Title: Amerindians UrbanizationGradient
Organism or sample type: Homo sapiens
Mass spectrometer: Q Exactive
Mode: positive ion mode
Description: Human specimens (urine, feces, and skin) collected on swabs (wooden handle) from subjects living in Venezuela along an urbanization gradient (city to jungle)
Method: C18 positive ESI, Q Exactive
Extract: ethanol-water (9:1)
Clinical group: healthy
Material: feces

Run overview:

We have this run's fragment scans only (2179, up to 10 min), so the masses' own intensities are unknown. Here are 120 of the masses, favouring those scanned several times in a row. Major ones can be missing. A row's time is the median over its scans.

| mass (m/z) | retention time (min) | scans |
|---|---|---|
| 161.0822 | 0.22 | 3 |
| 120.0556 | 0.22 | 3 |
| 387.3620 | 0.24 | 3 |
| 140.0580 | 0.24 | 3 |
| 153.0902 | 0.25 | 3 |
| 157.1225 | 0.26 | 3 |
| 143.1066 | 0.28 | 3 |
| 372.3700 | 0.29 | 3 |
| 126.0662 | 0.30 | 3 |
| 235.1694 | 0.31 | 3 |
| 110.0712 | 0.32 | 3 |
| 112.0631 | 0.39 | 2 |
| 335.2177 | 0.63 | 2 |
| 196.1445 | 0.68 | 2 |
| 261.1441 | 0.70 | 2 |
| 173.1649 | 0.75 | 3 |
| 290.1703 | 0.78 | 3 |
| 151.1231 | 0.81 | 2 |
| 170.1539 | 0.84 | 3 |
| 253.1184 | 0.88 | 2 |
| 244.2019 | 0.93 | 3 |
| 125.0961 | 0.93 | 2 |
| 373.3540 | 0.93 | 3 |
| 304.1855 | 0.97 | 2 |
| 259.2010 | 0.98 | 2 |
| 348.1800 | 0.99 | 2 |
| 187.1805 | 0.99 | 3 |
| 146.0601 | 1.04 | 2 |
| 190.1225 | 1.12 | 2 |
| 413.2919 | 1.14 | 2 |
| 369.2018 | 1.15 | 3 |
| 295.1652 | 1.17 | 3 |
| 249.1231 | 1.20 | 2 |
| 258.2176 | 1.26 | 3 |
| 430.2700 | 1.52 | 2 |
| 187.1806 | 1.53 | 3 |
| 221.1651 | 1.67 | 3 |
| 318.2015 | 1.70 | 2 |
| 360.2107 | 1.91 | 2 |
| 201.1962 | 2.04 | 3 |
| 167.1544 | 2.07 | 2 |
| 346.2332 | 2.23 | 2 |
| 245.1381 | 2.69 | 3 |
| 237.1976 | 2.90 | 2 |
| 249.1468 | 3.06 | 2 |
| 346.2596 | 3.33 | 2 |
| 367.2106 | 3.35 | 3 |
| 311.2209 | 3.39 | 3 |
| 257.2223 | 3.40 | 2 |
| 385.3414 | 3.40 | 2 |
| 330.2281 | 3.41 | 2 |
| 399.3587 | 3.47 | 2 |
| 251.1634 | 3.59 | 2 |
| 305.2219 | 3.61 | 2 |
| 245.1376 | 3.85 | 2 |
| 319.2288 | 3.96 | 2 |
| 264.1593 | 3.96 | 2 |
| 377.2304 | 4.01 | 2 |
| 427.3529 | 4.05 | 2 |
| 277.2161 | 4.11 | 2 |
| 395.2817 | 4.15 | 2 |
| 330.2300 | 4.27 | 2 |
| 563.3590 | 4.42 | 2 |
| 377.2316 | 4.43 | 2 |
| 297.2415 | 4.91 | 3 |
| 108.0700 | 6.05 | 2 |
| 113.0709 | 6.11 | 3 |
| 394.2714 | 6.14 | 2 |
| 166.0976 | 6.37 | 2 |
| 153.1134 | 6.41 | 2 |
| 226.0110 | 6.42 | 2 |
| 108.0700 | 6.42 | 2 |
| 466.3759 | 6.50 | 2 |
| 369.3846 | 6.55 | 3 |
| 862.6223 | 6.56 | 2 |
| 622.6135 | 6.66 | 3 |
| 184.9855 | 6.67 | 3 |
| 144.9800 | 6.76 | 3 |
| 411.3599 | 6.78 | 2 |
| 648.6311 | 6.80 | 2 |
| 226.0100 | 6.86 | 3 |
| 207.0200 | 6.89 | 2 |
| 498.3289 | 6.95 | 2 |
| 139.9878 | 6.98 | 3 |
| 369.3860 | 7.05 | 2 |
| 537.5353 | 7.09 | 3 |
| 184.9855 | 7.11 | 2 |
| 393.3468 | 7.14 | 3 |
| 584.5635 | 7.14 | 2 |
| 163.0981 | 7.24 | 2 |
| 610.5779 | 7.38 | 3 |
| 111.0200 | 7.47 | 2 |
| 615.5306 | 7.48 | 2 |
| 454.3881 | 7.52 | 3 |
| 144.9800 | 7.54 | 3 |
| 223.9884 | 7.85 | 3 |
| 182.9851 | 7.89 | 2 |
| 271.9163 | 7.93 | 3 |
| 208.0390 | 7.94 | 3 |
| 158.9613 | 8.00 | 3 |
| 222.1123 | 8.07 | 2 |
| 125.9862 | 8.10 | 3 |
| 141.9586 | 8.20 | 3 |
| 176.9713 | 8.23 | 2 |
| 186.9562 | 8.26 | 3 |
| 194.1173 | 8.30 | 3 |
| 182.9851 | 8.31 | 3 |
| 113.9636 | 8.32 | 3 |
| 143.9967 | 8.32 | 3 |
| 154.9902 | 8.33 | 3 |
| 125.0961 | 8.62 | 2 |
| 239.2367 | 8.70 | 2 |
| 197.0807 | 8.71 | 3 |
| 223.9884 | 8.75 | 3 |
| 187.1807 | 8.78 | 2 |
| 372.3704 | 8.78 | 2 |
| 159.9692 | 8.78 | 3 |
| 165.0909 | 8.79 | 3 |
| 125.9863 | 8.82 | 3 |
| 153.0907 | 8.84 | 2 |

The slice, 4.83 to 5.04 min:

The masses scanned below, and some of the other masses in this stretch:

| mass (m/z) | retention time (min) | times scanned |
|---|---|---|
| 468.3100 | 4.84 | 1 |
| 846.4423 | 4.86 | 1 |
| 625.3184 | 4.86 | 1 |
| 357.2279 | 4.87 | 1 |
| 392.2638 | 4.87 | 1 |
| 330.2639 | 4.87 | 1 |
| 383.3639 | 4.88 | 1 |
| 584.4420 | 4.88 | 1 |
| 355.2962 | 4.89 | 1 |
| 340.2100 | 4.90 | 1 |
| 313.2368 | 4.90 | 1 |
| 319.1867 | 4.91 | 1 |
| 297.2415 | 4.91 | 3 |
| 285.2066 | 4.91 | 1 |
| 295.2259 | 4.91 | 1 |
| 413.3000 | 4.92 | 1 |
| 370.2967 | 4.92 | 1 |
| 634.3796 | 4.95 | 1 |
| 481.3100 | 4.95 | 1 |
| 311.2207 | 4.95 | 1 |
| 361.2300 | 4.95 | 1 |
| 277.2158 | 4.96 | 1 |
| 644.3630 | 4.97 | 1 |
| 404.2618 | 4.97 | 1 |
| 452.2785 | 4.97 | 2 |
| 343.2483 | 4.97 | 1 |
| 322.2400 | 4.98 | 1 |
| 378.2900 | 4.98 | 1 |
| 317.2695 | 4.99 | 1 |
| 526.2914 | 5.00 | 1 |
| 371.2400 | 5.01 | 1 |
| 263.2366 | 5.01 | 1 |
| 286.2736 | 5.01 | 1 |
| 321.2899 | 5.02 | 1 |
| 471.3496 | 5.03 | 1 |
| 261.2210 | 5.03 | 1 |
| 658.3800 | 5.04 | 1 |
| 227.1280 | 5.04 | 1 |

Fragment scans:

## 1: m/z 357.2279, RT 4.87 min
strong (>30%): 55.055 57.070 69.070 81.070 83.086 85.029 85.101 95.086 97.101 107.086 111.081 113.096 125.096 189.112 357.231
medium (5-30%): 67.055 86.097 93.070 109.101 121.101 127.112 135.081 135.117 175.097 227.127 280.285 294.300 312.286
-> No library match. No confident formula. Fragments with one fitting formula: 135.117 C10H15+, 135.081 C9H11O+, 125.096 C8H13O+, 111.081 C7H11O+, 109.101 C8H13+, 107.086 C8H11+, 97.101 C7H13+, 95.086 C7H11+, 93.070 C7H9+, 86.097 C5H12N+, 85.101 C6H13+, 85.029 C4H5O2+, 83.086 C6H11+, 81.070 C6H9+, 69.070 C5H9+, 67.055 C5H7+, 57.070 C4H9+, 55.055 C4H7+.

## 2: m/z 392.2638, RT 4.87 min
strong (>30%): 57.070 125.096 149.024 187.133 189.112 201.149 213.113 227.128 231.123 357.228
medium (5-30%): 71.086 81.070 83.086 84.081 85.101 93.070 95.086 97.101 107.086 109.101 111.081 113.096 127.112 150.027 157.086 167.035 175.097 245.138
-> Tentative composition C19H38NO7+.
Peak assignments:
57.070 C4H9+
71.086 C5H11+
81.070 C6H9+
83.086 C6H11+
85.101 C6H13+
93.070 C7H9+
95.086 C7H11+
97.101 C7H13+
107.086 C8H11+
109.101 C8H13+
111.081 C7H11O+
113.096 C7H13O+
125.096 C8H13O+
127.112 C8H15O+
149.024 C8H5O3+
157.086 C8H13O3+
167.035 C8H7O4+
175.097 C8H15O4+
187.133 C10H19O3+
189.112 C9H17O4+
201.149 C11H21O3+
213.113 C11H17O4+
231.123 C11H19O5+
245.138 C12H21O5+
357.228 C19H33O6+ (H2O + NH3 lost)

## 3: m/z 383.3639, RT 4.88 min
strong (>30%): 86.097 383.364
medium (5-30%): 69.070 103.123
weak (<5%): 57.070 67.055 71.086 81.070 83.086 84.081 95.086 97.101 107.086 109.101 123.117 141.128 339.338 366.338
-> Level 3: related to the [M+H]+ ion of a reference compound, CCCCCCCCCCCCCCC(=O)NCCCCCN, with +C3H4O (+56.0262 Da). Formula C23H46N2O2, [M+H]+. The link is tentative.
Peak assignments:
81.070 C6H9+
83.086 C6H11+
86.097 C5H12N+
95.086 C7H11+
97.101 C7H13+
103.123 C5H15N2+
109.101 C8H13+
123.117 C9H15+
141.128 C9H17O+
366.338 C23H44NO2+ (NH3 lost)
383.364 C23H47N2O2+ precursor

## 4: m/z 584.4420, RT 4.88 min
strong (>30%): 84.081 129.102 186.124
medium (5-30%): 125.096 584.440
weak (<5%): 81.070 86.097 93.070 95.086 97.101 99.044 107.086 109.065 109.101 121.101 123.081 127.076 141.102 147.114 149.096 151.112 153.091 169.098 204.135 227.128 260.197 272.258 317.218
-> Likely formula C30H57N5O6 ([M+H]+, ion C30H58N5O6+).
Peak assignments:
84.081 C5H10N+
107.086 C8H11+
125.096 C8H13O+
129.102 C6H13N2O+
169.098 C8H13N2O2+
186.124 C8H16N3O2+
584.440 C30H58N5O6+ precursor

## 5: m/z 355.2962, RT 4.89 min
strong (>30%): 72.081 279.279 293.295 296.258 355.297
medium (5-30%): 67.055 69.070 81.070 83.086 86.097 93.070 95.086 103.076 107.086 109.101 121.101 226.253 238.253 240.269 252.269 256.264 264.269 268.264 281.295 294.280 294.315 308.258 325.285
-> Tentative composition C20H39N2O3+.
Peak assignments:
67.055 C5H7+
69.070 C5H9+
72.081 C4H10N+
81.070 C6H9+
83.086 C6H11+
86.097 C5H12N+
93.070 C7H9+
95.086 C7H11+
103.076 C5H11O2+
107.086 C8H11+
109.101 C8H13+
226.253 C15H32N+
238.253 C16H32N+
240.269 C16H34N+
252.269 C17H34N+
256.264 C16H34NO+ (C4H5NO2 lost)
264.269 C18H34N+ (C2H5NO3 lost)
268.264 C17H34NO+ (C3H5NO2 lost)
279.279 C18H35N2+ (C2H4O3 lost)
281.295 C18H37N2+ (C2H2O3 lost)
293.295 C19H37N2+ (CH2O3 lost)
294.280 C19H36NO+ (CH3NO2 lost)
296.258 C18H34NO2+ (C2H5NO lost)
308.258 C19H34NO2+ (CH5NO lost)
325.285 C19H37N2O2+ (CH2O lost)
355.297 C20H39N2O3+ precursor

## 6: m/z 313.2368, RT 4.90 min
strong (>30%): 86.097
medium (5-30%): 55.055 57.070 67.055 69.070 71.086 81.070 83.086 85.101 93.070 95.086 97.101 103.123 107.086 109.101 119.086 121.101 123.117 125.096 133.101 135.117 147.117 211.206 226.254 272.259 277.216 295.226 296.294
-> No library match. No confident formula. Losses from the precursor: 2 H2O to 277.216. Fragments with one fitting formula: 135.117 C10H15+, 123.117 C9H15+, 109.101 C8H13+, 107.086 C8H11+, 103.123 C5H15N2+, 97.101 C7H13+, 95.086 C7H11+, 93.070 C7H9+, 86.097 C5H12N+, 85.101 C6H13+, 83.086 C6H11+, 81.070 C6H9+, 71.086 C5H11+, 69.070 C5H9+, 67.055 C5H7+, 57.070 C4H9+, 55.055 C4H7+.

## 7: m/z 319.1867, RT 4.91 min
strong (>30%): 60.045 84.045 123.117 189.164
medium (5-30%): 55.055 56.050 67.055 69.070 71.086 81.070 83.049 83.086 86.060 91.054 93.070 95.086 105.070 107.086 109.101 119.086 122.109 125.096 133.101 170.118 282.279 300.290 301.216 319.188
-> Tentative composition C17H28NaO4+.
Peak assignments:
55.055 C4H7+
67.055 C5H7+
69.070 C5H9+
71.086 C5H11+
81.070 C6H9+
83.049 C5H7O+
83.086 C6H11+
91.054 C7H7+
93.070 C7H9+
95.086 C7H11+
105.070 C8H9+
107.086 C8H11+
109.101 C8H13+
119.086 C9H11+
123.117 C9H15+
125.096 C8H13O+
133.101 C10H13+
189.164 C14H21+
319.188 C17H28NaO4+ precursor

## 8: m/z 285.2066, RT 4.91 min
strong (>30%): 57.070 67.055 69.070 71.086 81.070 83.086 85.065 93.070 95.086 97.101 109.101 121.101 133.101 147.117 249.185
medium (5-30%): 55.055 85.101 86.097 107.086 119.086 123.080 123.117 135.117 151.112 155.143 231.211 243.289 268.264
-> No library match. No confident formula. Losses from the precursor: 2 H2O to 249.185. Fragments with one fitting formula: 151.112 C10H15O+, 135.117 C10H15+, 123.117 C9H15+, 109.101 C8H13+, 107.086 C8H11+, 97.101 C7H13+, 95.086 C7H11+, 93.070 C7H9+, 86.097 C5H12N+, 85.101 C6H13+, 85.065 C5H9O+, 83.086 C6H11+, 81.070 C6H9+, 71.086 C5H11+, 69.070 C5H9+, 67.055 C5H7+, 57.070 C4H9+, 55.055 C4H7+.

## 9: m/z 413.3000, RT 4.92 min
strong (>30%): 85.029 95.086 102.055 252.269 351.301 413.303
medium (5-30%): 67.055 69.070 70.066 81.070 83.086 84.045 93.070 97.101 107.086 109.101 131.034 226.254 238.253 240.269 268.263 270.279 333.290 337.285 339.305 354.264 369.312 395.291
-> Tentative composition C22H41N2O5+.
Peak assignments:
67.055 C5H7+
69.070 C5H9+
70.066 C4H8N+
81.070 C6H9+
83.086 C6H11+
84.045 C4H6NO+
85.029 C4H5O2+
93.070 C7H9+
95.086 C7H11+
97.101 C7H13+
102.055 C4H8NO2+
107.086 C8H11+
109.101 C8H13+
131.034 C5H7O4+
226.254 C15H32N+
238.253 C16H32N+
240.269 C16H34N+
252.269 C17H34N+
268.263 C17H34NO+
270.279 C17H36NO+
333.290 C21H37N2O+ (CH4O4 lost)
337.285 C20H37N2O2+ (C2H4O3 lost)
351.301 C21H39N2O2+ (CH2O3 lost)
354.264 C20H36NO4+ (C2H5NO lost)
369.312 C21H41N2O3+ (CO2 lost)
395.291 C22H39N2O4+ (H2O lost)
413.303 C22H41N2O5+ precursor

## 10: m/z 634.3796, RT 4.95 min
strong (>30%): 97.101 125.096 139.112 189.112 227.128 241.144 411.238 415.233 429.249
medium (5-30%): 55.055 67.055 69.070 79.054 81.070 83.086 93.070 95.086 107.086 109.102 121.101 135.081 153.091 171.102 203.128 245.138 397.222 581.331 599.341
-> Tentative composition C31H56NO12+.
Peak assignments:
55.055 C4H7+
67.055 C5H7+
69.070 C5H9+
79.054 C6H7+
81.070 C6H9+
83.086 C6H11+
93.070 C7H9+
95.086 C7H11+
97.101 C7H13+
107.086 C8H11+
109.102 C8H13+
125.096 C8H13O+
135.081 C9H11O+
139.112 C9H15O+
153.091 C9H13O2+
171.102 C9H15O3+
189.112 C9H17O4+
203.128 C10H19O4+
227.128 C12H19O4+
241.144 C13H21O4+
245.138 C12H21O5+
397.222 C21H33O7+
411.238 C22H35O7+
415.233 C21H35O8+
429.249 C22H37O8+
581.331 C31H49O10+ (2 H2O + NH3 lost)
599.341 C31H51O11+ (H2O + NH3 lost)

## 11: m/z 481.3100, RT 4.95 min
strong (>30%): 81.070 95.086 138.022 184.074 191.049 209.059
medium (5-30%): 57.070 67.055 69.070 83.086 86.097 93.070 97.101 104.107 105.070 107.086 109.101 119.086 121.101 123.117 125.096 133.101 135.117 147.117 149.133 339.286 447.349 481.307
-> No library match. Tentative formulas, best first: C26H45N2O4S+, score 0.30. Fragments with one fitting formula: 149.133 C11H17+, 147.117 C11H15+, 135.117 C10H15+, 133.101 C10H13+, 123.117 C9H15+, 119.086 C9H11+, 109.101 C8H13+, 107.086 C8H11+, 105.070 C8H9+, 104.107 C5H14NO+, 97.101 C7H13+, 95.086 C7H11+, 93.070 C7H9+, 86.097 C5H12N+, 83.086 C6H11+, 81.070 C6H9+, 69.070 C5H9+, 67.055 C5H7+, 57.070 C4H9+.

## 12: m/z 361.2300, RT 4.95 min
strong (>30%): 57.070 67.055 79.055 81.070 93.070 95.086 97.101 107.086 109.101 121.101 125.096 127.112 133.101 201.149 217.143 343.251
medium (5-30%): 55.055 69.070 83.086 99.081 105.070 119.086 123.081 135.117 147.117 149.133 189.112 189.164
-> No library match. No confident formula. Fragments with one fitting formula: 149.133 C11H17+, 147.117 C11H15+, 135.117 C10H15+, 133.101 C10H13+, 119.086 C9H11+, 109.101 C8H13+, 107.086 C8H11+, 105.070 C8H9+, 97.101 C7H13+, 95.086 C7H11+, 93.070 C7H9+, 83.086 C6H11+, 81.070 C6H9+, 79.055 C6H7+, 69.070 C5H9+, 67.055 C5H7+, 57.070 C4H9+, 55.055 C4H7+.

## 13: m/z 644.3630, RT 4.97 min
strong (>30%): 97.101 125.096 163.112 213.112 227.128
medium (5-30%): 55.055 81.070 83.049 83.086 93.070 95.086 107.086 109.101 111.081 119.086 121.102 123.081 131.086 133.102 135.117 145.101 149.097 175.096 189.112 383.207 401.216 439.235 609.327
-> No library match. Tentative formulas, best first: C32H54NO12+, score 0.45. Losses from the precursor: H2O + NH3 to 609.327. Fragments with one fitting formula: 163.112 C11H15O+, 149.097 C10H13O+, 145.101 C11H13+, 135.117 C10H15+, 133.102 C10H13+, 131.086 C10H11+, 123.081 C8H11O+, 119.086 C9H11+, 109.101 C8H13+, 107.086 C8H11+, 97.101 C7H13+, 95.086 C7H11+, 93.070 C7H9+, 83.086 C6H11+, 83.049 C5H7O+, 81.070 C6H9+, 55.055 C4H7+.

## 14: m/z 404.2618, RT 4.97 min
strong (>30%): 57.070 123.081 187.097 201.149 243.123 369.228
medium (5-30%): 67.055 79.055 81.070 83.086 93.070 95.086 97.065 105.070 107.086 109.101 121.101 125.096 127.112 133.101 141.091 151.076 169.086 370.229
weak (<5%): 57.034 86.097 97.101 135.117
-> Likely formula C20H34O7 ([M+NH4]+, ion C20H38NO7+).
Peak assignments:
57.034 C3H5O+
57.070 C4H9+
67.055 C5H7+
79.055 C6H7+
81.070 C6H9+
83.086 C6H11+
93.070 C7H9+
95.086 C7H11+
97.065 C6H9O+
97.101 C7H13+
105.070 C8H9+
107.086 C8H11+
109.101 C8H13+
123.081 C8H11O+
125.096 C8H13O+
127.112 C8H15O+
133.101 C10H13+
135.117 C10H15+
141.091 C8H13O2+
151.076 C9H11O2+
169.086 C9H13O3+
187.097 C9H15O4+
201.149 C11H21O3+
243.123 C12H19O5+
369.228 C20H33O6+ (H2O + NH3 lost)

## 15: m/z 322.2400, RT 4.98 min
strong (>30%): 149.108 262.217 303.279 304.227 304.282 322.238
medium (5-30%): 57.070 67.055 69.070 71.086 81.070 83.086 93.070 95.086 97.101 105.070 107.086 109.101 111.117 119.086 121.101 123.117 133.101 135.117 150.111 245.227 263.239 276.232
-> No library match. No confident formula. Fragments with one fitting formula: 119.086 C9H11+, 111.117 C8H15+, 109.101 C8H13+, 107.086 C8H11+, 105.070 C8H9+, 97.101 C7H13+, 95.086 C7H11+, 93.070 C7H9+, 83.086 C6H11+, 81.070 C6H9+, 71.086 C5H11+, 69.070 C5H9+, 67.055 C5H7+, 57.070 C4H9+.

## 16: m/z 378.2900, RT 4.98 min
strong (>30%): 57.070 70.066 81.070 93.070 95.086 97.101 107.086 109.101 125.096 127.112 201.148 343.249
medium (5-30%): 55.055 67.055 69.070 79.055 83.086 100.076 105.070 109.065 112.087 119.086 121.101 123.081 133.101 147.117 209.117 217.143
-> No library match. No confident formula. Fragments with one fitting formula: 147.117 C11H15+, 133.101 C10H13+, 119.086 C9H11+, 109.101 C8H13+, 107.086 C8H11+, 105.070 C8H9+, 100.076 C5H10NO+, 97.101 C7H13+, 95.086 C7H11+, 93.070 C7H9+, 83.086 C6H11+, 81.070 C6H9+, 79.055 C6H7+, 70.066 C4H8N+, 69.070 C5H9+, 67.055 C5H7+, 57.070 C4H9+, 55.055 C4H7+.

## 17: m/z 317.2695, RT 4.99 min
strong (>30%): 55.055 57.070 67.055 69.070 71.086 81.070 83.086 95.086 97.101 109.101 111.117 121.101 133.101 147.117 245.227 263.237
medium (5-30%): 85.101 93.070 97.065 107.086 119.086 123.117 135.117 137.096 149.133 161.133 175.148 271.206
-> [M+H]+ of C18H36O4; probably 9,10-Dihydroxystearic acid, CCCCCCCCC(O)C(O)CCCCCCCC(=O)O or a near isomer. Class: Fatty Acyls.
Peak assignments:
55.055 C4H7+
57.070 C4H9+
67.055 C5H7+
69.070 C5H9+
71.086 C5H11+
81.070 C6H9+
83.086 C6H11+
85.101 C6H13+
93.070 C7H9+
95.086 C7H11+
97.065 C6H9O+
97.101 C7H13+
107.086 C8H11+
109.101 C8H13+
111.117 C8H15+
119.086 C9H11+
123.117 C9H15+
133.101 C10H13+
135.117 C10H15+
137.096 C9H13O+
147.117 C11H15+
149.133 C11H17+
161.133 C12H17+
245.227 C18H29+
263.237 C18H31O+ (3 H2O lost)

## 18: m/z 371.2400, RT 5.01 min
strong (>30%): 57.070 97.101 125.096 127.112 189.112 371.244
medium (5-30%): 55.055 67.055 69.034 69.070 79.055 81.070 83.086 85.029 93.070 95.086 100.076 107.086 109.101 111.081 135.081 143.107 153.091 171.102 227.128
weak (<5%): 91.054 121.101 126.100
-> Tentative composition C20H35O6+.
Peak assignments:
55.055 C4H7+
57.070 C4H9+
67.055 C5H7+
69.034 C4H5O+
69.070 C5H9+
79.055 C6H7+
81.070 C6H9+
83.086 C6H11+
85.029 C4H5O2+
93.070 C7H9+
95.086 C7H11+
97.101 C7H13+
107.086 C8H11+
109.101 C8H13+
111.081 C7H11O+
125.096 C8H13O+
127.112 C8H15O+
135.081 C9H11O+
143.107 C8H15O2+
153.091 C9H13O2+
171.102 C9H15O3+
189.112 C9H17O4+
227.128 C12H19O4+
371.244 C20H35O6+ precursor

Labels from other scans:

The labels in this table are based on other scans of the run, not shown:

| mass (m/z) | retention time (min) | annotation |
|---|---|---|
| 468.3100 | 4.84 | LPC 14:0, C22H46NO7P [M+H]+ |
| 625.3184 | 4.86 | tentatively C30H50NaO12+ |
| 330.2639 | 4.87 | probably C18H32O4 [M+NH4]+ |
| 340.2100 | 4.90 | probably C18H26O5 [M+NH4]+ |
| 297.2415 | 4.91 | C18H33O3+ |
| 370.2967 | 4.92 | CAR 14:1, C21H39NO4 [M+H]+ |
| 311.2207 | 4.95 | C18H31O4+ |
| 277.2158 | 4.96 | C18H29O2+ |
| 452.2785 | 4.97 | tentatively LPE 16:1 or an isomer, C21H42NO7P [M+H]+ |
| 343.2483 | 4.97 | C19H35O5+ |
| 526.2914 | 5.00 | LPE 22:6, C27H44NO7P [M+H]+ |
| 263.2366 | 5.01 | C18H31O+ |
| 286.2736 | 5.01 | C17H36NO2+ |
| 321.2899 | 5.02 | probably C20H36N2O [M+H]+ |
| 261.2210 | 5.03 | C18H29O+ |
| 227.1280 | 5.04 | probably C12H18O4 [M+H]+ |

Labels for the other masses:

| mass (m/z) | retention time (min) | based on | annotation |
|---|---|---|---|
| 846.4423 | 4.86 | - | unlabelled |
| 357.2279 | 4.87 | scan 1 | unlabelled |
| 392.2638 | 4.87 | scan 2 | tentatively C19H38NO7+ |
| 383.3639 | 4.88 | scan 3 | probably C23H46N2O2 [M+H]+ |
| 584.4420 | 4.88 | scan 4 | probably C30H57N5O6 [M+H]+ |
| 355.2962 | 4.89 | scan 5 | tentatively C20H39N2O3+ |
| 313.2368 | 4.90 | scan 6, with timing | probably [M+H]+ of the molecule that gives 330.2639 (C18H32O4) |
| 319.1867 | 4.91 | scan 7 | tentatively C17H28NaO4+ |
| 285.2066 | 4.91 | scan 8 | unlabelled |
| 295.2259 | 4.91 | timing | probably [M+H-H2O]+ of the molecule that gives 330.2639 (C18H32O4) |
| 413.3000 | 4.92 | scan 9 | tentatively C22H41N2O5+ |
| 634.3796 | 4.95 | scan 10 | tentatively C31H56NO12+ |
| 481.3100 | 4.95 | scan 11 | unlabelled |
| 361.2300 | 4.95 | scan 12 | unlabelled |
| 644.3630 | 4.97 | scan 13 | unlabelled |
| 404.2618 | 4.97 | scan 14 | probably C20H34O7 [M+NH4]+ |
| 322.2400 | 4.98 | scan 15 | unlabelled |
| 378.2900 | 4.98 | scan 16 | unlabelled |
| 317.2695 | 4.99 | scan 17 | likely 9,10-Dihydroxystearic acid or an isomer, C18H36O4 [M+H]+ |
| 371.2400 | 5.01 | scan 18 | tentatively C20H35O6+ |
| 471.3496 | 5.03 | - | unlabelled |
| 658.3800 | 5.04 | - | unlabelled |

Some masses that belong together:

- At 4.87 min, 3 masses probably come from one molecule, C18H32O4: 330.2639 [M+NH4]+, 313.2368 [M+H]+ and 295.2259 [M+H-H2O]+.